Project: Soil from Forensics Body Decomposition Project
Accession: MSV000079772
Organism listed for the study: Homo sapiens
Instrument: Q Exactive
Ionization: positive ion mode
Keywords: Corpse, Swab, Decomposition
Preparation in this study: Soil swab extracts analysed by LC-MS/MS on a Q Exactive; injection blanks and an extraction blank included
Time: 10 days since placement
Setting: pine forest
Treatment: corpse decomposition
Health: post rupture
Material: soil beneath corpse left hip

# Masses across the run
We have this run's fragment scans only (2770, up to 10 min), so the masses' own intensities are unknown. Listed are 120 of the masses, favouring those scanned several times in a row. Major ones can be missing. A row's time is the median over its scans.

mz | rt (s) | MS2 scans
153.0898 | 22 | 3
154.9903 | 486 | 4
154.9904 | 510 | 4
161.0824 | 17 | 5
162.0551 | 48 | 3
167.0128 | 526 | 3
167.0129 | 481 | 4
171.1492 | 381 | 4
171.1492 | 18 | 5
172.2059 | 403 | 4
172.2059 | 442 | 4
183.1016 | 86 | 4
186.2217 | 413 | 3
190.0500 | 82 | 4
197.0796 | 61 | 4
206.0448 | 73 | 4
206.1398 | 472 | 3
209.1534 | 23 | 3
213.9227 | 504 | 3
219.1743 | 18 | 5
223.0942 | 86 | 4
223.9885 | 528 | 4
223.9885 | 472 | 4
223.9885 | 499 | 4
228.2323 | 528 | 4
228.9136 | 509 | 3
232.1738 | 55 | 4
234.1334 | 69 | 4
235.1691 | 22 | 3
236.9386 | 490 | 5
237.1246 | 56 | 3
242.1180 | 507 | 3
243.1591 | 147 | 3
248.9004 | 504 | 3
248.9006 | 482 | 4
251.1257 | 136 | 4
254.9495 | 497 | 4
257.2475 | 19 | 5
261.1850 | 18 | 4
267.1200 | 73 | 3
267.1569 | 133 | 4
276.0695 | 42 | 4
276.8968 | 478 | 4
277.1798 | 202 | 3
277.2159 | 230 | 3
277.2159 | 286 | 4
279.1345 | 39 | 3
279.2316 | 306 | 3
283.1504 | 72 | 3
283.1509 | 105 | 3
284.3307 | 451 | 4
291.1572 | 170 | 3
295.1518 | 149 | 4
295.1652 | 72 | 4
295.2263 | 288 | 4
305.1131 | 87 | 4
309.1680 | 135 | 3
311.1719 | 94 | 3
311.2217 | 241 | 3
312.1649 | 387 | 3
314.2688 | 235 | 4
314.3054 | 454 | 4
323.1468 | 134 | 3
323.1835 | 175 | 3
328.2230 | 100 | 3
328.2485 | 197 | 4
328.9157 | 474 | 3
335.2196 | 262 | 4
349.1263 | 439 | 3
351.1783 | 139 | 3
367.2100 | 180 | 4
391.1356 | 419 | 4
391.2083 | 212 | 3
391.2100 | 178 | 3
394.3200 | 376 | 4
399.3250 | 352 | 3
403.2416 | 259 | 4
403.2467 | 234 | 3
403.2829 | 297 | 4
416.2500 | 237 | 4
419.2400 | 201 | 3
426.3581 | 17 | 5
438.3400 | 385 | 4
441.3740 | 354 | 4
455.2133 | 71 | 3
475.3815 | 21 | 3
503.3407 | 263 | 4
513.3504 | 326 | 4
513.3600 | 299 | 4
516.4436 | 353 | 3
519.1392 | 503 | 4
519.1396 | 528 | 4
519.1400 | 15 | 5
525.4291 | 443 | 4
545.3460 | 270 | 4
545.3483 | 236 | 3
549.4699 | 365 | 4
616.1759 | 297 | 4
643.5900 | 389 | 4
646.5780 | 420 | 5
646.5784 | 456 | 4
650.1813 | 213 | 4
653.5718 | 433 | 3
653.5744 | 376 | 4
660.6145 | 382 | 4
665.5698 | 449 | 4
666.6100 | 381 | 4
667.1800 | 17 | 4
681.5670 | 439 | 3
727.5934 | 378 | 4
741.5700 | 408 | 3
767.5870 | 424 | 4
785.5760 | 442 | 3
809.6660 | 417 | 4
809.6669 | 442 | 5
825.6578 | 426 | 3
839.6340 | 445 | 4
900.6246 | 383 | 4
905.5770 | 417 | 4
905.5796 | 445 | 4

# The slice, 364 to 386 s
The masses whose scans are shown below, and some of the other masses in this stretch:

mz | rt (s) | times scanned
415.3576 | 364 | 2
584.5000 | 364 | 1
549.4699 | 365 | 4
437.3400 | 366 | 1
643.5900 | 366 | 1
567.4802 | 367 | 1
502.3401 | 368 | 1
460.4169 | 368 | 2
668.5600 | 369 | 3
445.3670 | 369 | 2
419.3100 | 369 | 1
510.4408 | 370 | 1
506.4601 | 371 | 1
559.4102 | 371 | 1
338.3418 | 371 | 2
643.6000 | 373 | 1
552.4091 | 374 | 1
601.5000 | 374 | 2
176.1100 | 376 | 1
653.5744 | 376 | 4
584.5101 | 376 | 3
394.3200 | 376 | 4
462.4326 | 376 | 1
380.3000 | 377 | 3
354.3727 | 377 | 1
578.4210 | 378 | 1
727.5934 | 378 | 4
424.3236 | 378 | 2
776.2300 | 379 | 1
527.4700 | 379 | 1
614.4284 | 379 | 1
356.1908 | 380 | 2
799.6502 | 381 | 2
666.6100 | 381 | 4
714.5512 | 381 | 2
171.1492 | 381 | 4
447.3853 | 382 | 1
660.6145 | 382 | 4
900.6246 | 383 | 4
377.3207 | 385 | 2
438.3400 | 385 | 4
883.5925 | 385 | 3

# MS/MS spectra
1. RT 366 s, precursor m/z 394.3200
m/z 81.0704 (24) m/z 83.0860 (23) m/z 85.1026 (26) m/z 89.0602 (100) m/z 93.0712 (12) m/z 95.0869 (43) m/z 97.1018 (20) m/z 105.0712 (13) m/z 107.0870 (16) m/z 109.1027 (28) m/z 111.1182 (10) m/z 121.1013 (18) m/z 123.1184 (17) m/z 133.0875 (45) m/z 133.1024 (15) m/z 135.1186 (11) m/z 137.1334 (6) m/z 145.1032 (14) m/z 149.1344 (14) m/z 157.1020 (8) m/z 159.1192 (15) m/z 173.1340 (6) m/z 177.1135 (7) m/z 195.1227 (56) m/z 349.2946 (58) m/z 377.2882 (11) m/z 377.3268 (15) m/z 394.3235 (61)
By mass alone: 173.1340 C13H17+, 157.1020 C12H13+, 137.1334 C10H17+, 97.1018 C7H13+, 89.0602 C4H9O2+, 83.0860 C6H11+, 81.0704 C6H9+. Often a marker: 89.0602 (polyethylene glycol unit); isomers are possible.

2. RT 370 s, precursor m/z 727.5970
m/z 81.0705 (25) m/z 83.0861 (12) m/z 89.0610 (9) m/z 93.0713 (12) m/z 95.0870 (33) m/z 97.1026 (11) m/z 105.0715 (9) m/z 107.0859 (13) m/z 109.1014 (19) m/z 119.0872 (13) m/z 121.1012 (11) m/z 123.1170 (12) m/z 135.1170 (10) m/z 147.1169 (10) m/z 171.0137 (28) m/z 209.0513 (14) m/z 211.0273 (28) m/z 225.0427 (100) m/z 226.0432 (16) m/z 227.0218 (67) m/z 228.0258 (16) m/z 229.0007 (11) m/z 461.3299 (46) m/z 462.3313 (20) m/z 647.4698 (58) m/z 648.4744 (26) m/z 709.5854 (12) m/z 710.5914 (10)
Losses from the precursor: H2O to 709.5854. By mass alone: 123.1170 C9H15+, 109.1014 C8H13+, 107.0859 C8H11+, 83.0861 C6H11+, 81.0705 C6H9+.

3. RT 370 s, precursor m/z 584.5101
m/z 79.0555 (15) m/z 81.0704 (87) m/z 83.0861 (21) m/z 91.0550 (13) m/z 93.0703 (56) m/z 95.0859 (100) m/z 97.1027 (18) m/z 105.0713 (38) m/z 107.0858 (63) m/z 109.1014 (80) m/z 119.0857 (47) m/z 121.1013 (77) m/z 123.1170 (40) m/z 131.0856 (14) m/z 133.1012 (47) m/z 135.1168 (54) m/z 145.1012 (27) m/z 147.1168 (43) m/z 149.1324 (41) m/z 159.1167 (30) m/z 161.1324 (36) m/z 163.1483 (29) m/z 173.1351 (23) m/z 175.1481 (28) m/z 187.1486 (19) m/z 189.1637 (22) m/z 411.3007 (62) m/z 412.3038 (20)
By mass alone: 163.1483 C12H19+, 161.1324 C12H17+, 149.1324 C11H17+, 131.0856 C10H11+, 123.1170 C9H15+, 119.0857 C9H11+, 109.1014 C8H13+, 107.0858 C8H11+, 95.0859 C7H11+, 93.0703 C7H9+, 91.0550 C7H7+, 83.0861 C6H11+, 81.0704 C6H9+, 79.0555 C6H7+.

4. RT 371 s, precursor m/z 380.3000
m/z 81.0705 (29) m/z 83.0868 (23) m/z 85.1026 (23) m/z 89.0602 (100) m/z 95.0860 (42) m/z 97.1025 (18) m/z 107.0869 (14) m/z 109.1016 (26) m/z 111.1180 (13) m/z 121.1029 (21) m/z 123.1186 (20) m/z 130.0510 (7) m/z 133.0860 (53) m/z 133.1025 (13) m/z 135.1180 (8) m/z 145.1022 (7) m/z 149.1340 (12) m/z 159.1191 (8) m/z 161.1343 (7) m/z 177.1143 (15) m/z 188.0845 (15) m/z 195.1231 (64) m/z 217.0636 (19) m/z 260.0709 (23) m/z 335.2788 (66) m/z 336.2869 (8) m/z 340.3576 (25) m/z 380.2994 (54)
C19H42NO6+; most likely C19H38O6 as [M+NH4]+. No structure assigned.
Assigned peaks: 81.0705 = C6H9+; 83.0868 = C6H11+; 89.0602 = C4H9O2+; 95.0860 = C7H11+; 109.1016 = C8H13+; 111.1180 = C8H15+; 177.1143 = C11H15NO+•; 195.1231 = C8H19O5+ (C11H23NO lost); 335.2788 = C18H39O5+ (CH3NO lost); 380.2994 = C19H42NO6+ precursor

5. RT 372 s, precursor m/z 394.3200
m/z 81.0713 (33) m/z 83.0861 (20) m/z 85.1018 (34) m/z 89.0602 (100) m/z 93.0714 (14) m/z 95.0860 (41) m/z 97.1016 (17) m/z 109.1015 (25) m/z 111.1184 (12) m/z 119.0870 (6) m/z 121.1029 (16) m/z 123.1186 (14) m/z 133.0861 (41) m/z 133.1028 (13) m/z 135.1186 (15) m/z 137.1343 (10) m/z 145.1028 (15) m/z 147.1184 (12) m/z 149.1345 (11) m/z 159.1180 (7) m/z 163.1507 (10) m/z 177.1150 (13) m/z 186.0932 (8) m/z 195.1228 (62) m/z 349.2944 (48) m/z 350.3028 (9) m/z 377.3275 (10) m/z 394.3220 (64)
By mass alone: 109.1015 C8H13+, 97.1016 C7H13+, 95.0860 C7H11+, 89.0602 C4H9O2+, 85.1018 C6H13+, 83.0861 C6H11+. Often a marker: 89.0602 (polyethylene glycol unit); isomers are possible.

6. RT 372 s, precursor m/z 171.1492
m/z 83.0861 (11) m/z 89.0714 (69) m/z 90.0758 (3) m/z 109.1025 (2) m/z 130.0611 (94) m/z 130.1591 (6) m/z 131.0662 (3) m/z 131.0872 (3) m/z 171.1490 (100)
C9H19N2O+; most likely C9H18N2O as [M+H]+. No structure assigned.

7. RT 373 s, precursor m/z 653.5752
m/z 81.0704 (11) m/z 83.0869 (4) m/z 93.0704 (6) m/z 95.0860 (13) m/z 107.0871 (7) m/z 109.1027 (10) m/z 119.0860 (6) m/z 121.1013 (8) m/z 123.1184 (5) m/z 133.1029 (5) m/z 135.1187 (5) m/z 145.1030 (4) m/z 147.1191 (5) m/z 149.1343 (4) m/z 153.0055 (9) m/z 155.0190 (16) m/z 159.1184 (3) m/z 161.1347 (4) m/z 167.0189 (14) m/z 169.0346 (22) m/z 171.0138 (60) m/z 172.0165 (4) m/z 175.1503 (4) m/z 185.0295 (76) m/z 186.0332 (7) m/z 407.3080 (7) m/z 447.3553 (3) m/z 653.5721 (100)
By mass alone: 119.0860 C9H11+, 95.0860 C7H11+, 93.0704 C7H9+, 81.0704 C6H9+.

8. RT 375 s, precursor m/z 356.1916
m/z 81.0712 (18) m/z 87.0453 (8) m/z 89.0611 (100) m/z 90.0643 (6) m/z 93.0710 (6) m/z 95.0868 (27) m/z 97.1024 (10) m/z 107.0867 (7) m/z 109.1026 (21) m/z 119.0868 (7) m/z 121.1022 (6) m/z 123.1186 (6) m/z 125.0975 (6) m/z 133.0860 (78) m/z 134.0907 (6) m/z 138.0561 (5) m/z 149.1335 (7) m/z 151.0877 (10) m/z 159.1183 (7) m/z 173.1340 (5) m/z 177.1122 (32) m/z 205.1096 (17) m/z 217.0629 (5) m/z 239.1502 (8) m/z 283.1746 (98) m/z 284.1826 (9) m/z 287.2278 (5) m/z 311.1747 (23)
By mass alone: 173.1340 C13H17+, 149.1335 C11H17+, 138.0561 C7H8NO2+, 119.0868 C9H11+, 107.0867 C8H11+, 97.1024 C7H13+, 95.0868 C7H11+, 93.0710 C7H9+, 87.0453 C4H7O2+.

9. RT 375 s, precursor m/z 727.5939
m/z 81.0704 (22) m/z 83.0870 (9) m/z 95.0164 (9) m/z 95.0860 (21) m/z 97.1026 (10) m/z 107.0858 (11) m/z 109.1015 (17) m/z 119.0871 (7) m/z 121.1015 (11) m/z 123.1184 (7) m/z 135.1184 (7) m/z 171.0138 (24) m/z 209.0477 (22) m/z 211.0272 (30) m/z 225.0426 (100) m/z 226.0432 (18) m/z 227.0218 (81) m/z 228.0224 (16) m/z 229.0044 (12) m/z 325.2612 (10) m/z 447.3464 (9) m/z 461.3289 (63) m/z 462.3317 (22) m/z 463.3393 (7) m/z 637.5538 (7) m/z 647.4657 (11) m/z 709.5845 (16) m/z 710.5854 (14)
Losses from the precursor: H2O to 709.5845. By mass alone: 109.1015 C8H13+, 107.0858 C8H11+, 95.0860 C7H11+, 81.0704 C6H9+.

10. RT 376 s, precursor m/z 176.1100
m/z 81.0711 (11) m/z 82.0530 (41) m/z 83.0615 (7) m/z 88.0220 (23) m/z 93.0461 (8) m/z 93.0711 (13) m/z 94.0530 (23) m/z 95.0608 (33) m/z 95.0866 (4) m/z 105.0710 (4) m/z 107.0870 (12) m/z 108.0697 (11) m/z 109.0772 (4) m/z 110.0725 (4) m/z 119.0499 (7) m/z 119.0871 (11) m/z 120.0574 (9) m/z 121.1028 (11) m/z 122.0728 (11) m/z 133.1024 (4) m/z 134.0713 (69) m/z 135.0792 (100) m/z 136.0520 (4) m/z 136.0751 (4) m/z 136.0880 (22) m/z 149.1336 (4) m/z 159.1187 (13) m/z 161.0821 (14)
By mass alone: 93.0711 C7H9+, 81.0711 C6H9+.

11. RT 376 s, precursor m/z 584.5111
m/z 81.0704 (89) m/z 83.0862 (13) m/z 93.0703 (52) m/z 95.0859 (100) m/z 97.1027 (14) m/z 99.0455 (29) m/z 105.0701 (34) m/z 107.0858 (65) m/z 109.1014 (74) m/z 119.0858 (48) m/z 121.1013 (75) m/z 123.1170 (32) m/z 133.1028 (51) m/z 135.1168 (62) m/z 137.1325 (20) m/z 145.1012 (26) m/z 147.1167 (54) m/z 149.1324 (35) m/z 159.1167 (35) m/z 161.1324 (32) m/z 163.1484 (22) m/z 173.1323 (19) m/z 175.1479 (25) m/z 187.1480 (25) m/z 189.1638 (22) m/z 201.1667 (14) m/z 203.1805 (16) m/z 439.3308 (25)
By mass alone: 173.1323 C13H17+, 163.1484 C12H19+, 161.1324 C12H17+, 149.1324 C11H17+, 137.1325 C10H17+, 123.1170 C9H15+, 119.0858 C9H11+, 109.1014 C8H13+, 107.0858 C8H11+, 105.0701 C8H9+, 95.0859 C7H11+, 93.0703 C7H9+, 83.0862 C6H11+, 81.0704 C6H9+.

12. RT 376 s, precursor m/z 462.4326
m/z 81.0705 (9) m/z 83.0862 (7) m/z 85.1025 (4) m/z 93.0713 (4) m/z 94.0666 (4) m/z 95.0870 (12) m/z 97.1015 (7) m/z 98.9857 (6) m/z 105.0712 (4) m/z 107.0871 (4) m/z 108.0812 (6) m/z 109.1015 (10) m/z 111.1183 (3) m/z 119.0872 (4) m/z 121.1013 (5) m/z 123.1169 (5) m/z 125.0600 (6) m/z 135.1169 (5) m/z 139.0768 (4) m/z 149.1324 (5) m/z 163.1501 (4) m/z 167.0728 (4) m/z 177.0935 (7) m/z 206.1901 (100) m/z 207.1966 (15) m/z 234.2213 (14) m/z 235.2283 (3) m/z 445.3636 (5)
By mass alone: 123.1169 C9H15+, 109.1015 C8H13+, 108.0812 C7H10N+, 97.1015 C7H13+, 83.0862 C6H11+, 81.0705 C6H9+. Tentative formulas, best first: C30H56NO2+ 0.17.

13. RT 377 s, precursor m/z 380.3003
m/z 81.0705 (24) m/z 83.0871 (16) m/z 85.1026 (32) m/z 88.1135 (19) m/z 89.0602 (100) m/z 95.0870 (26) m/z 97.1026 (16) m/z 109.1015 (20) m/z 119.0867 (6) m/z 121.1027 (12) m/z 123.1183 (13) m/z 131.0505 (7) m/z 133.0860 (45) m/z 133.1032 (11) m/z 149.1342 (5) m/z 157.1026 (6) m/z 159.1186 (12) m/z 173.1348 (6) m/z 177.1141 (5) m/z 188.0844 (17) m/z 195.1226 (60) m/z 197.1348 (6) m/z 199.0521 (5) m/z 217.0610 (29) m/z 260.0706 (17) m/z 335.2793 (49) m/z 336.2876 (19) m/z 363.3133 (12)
C19H42NO6+; most likely C19H38O6 as [M+NH4]+. No structure assigned. Likely class: Carboxylic acids and derivatives. A better scan would help confirm this.
Assigned peaks: 81.0705 = C6H9+; 89.0602 = C4H9O2+; 109.1015 = C8H13+; 119.0867 = C9H11+; 157.1026 = C12H13+; 195.1226 = C8H19O5+ (C11H23NO lost); 335.2793 = C18H39O5+ (CH3NO lost)
Chance of each structure for C19H38O6 [M+NH4]+: CCCCCCCCCCOCCOCCOCCOCCOC=O (in silico): 0.17; none of these: 0.83

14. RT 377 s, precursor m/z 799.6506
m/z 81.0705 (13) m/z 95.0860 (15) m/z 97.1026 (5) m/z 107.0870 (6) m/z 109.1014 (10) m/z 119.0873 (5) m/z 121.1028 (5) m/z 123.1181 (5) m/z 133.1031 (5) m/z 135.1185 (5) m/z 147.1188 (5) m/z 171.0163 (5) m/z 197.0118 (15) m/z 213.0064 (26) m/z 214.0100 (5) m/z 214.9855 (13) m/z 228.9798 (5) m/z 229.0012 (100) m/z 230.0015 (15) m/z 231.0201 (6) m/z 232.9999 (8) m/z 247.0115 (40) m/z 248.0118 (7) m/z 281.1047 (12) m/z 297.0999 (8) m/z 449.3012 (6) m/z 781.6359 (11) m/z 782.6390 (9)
By mass alone: 123.1181 C9H15+, 109.1014 C8H13+, 95.0860 C7H11+, 81.0705 C6H9+.

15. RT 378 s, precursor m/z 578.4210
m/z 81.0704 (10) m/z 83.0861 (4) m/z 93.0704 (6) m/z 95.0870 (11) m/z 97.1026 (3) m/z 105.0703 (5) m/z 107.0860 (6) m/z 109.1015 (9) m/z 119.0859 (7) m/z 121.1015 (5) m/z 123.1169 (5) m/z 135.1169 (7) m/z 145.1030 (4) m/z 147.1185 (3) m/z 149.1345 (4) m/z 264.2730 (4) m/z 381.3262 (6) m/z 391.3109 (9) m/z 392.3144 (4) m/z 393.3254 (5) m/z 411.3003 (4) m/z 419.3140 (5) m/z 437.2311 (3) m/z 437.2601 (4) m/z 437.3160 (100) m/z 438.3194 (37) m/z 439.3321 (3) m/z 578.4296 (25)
By mass alone: 123.1169 C9H15+, 119.0859 C9H11+, 109.1015 C8H13+, 107.0860 C8H11+, 93.0704 C7H9+, 81.0704 C6H9+.

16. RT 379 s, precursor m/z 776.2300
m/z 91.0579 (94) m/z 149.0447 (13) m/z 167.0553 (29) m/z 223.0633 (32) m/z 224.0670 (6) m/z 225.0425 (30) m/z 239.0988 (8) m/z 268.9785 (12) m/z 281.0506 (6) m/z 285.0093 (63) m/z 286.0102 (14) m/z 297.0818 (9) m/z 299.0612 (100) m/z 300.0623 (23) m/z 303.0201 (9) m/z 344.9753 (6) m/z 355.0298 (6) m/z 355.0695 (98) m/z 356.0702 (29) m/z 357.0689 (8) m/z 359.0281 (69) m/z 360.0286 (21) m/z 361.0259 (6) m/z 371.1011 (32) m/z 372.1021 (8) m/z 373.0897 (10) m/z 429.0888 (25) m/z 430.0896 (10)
Reads as siloxane background ion.

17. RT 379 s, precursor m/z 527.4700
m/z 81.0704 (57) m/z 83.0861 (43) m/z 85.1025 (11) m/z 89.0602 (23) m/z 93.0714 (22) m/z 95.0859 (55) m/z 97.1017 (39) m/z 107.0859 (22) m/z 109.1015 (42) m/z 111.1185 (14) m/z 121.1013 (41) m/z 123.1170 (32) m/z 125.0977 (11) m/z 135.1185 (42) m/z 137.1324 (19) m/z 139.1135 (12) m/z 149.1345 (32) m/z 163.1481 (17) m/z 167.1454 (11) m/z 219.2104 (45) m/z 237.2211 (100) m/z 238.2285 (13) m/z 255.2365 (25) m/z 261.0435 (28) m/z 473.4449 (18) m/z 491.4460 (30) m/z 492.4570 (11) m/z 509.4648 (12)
C32H63O5+; most likely C32H62O5 as [M+H]+. No structure assigned.
Assigned peaks: 81.0704 = C6H9+; 83.0861 = C6H11+; 95.0859 = C7H11+; 97.1017 = C7H13+; 107.0859 = C8H11+; 109.1015 = C8H13+; 123.1170 = C9H15+; 137.1324 = C10H17+; 163.1481 = C12H19+; 219.2104 = C16H27+; 237.2211 = C16H29O+; 491.4460 = C32H59O3+ (2 H2O lost)
Chance of each structure for C32H62O5 [M+H]+: 16-(16-hydroxyhexadecanoyloxy)hexadecanoic acid, O=C(O)CCCCCCCCCCCCCCCOC(=O)CCCCCCCCCCCCCCCO: 0.31; 16-hydroxyhexadecanoyl 16-hydroxyhexadecanoate, O=C(CCCCCCCCCCCCCCCO)OC(=O)CCCCCCCCCCCCCCCO: 0.05; none of these: 0.64

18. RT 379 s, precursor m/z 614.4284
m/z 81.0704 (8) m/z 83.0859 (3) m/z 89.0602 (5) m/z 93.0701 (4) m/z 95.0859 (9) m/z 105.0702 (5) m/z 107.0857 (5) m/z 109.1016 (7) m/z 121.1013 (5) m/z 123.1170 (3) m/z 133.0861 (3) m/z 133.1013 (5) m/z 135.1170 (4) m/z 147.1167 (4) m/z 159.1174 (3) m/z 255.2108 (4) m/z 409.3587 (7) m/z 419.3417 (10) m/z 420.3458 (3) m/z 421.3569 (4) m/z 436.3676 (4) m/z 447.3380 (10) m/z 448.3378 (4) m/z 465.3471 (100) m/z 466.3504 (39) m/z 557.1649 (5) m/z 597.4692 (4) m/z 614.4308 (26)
By mass alone: 109.1016 C8H13+, 95.0859 C7H11+, 89.0602 C4H9O2+, 81.0704 C6H9+.

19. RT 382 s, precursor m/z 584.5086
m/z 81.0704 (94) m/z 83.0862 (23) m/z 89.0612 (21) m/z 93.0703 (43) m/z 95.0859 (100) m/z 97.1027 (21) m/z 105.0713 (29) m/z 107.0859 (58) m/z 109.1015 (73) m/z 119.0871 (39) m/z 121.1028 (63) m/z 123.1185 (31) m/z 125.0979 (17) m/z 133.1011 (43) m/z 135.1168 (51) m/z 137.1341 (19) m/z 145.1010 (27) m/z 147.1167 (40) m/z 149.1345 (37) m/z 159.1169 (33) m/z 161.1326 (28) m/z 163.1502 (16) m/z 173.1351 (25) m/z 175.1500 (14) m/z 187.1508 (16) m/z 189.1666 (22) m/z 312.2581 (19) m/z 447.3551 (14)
By mass alone: 161.1326 C12H17+, 109.1015 C8H13+, 107.0859 C8H11+, 95.0859 C7H11+, 93.0703 C7H9+, 83.0862 C6H11+, 81.0704 C6H9+.

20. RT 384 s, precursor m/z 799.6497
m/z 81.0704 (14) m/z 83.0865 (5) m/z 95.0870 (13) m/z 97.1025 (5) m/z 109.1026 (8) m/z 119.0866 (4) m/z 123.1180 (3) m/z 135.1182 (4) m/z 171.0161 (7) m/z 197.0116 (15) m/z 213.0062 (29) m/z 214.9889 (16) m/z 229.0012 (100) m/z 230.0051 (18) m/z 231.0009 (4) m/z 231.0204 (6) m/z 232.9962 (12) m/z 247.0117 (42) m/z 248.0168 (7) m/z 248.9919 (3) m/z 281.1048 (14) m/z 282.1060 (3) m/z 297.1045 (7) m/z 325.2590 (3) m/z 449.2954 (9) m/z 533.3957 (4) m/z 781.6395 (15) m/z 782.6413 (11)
Losses from the precursor: H2O to 781.6395. By mass alone: 81.0704 C6H9+.

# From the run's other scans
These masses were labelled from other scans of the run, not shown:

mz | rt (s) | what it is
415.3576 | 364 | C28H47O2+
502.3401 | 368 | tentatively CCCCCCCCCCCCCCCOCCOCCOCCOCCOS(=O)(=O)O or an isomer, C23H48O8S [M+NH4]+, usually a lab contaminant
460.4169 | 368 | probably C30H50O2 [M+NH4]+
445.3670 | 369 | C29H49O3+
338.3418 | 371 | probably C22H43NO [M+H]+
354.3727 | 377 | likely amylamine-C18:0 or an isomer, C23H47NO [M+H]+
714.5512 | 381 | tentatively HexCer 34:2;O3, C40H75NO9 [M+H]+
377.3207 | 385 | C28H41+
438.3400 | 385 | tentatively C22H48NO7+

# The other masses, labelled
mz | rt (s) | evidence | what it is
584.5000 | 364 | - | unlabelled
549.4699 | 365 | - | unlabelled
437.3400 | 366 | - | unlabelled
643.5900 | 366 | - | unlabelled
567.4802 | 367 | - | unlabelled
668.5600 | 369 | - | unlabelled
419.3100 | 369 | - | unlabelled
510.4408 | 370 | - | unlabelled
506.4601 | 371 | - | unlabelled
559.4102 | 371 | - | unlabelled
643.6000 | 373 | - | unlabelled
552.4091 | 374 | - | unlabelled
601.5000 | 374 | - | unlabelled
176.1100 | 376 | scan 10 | unlabelled
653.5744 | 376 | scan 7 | unlabelled
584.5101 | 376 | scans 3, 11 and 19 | unlabelled
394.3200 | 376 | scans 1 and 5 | unlabelled
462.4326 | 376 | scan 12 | unlabelled
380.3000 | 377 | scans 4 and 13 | probably C19H38O6 [M+NH4]+
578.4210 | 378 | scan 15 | unlabelled
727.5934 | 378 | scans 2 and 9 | unlabelled
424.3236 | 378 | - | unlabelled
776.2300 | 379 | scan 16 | probably a siloxane background ion
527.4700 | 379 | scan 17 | probably C32H62O5 [M+H]+
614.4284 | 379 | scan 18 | unlabelled
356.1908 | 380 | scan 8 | unlabelled
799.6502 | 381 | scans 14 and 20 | unlabelled
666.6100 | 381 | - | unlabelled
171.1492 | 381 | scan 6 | probably C9H18N2O [M+H]+
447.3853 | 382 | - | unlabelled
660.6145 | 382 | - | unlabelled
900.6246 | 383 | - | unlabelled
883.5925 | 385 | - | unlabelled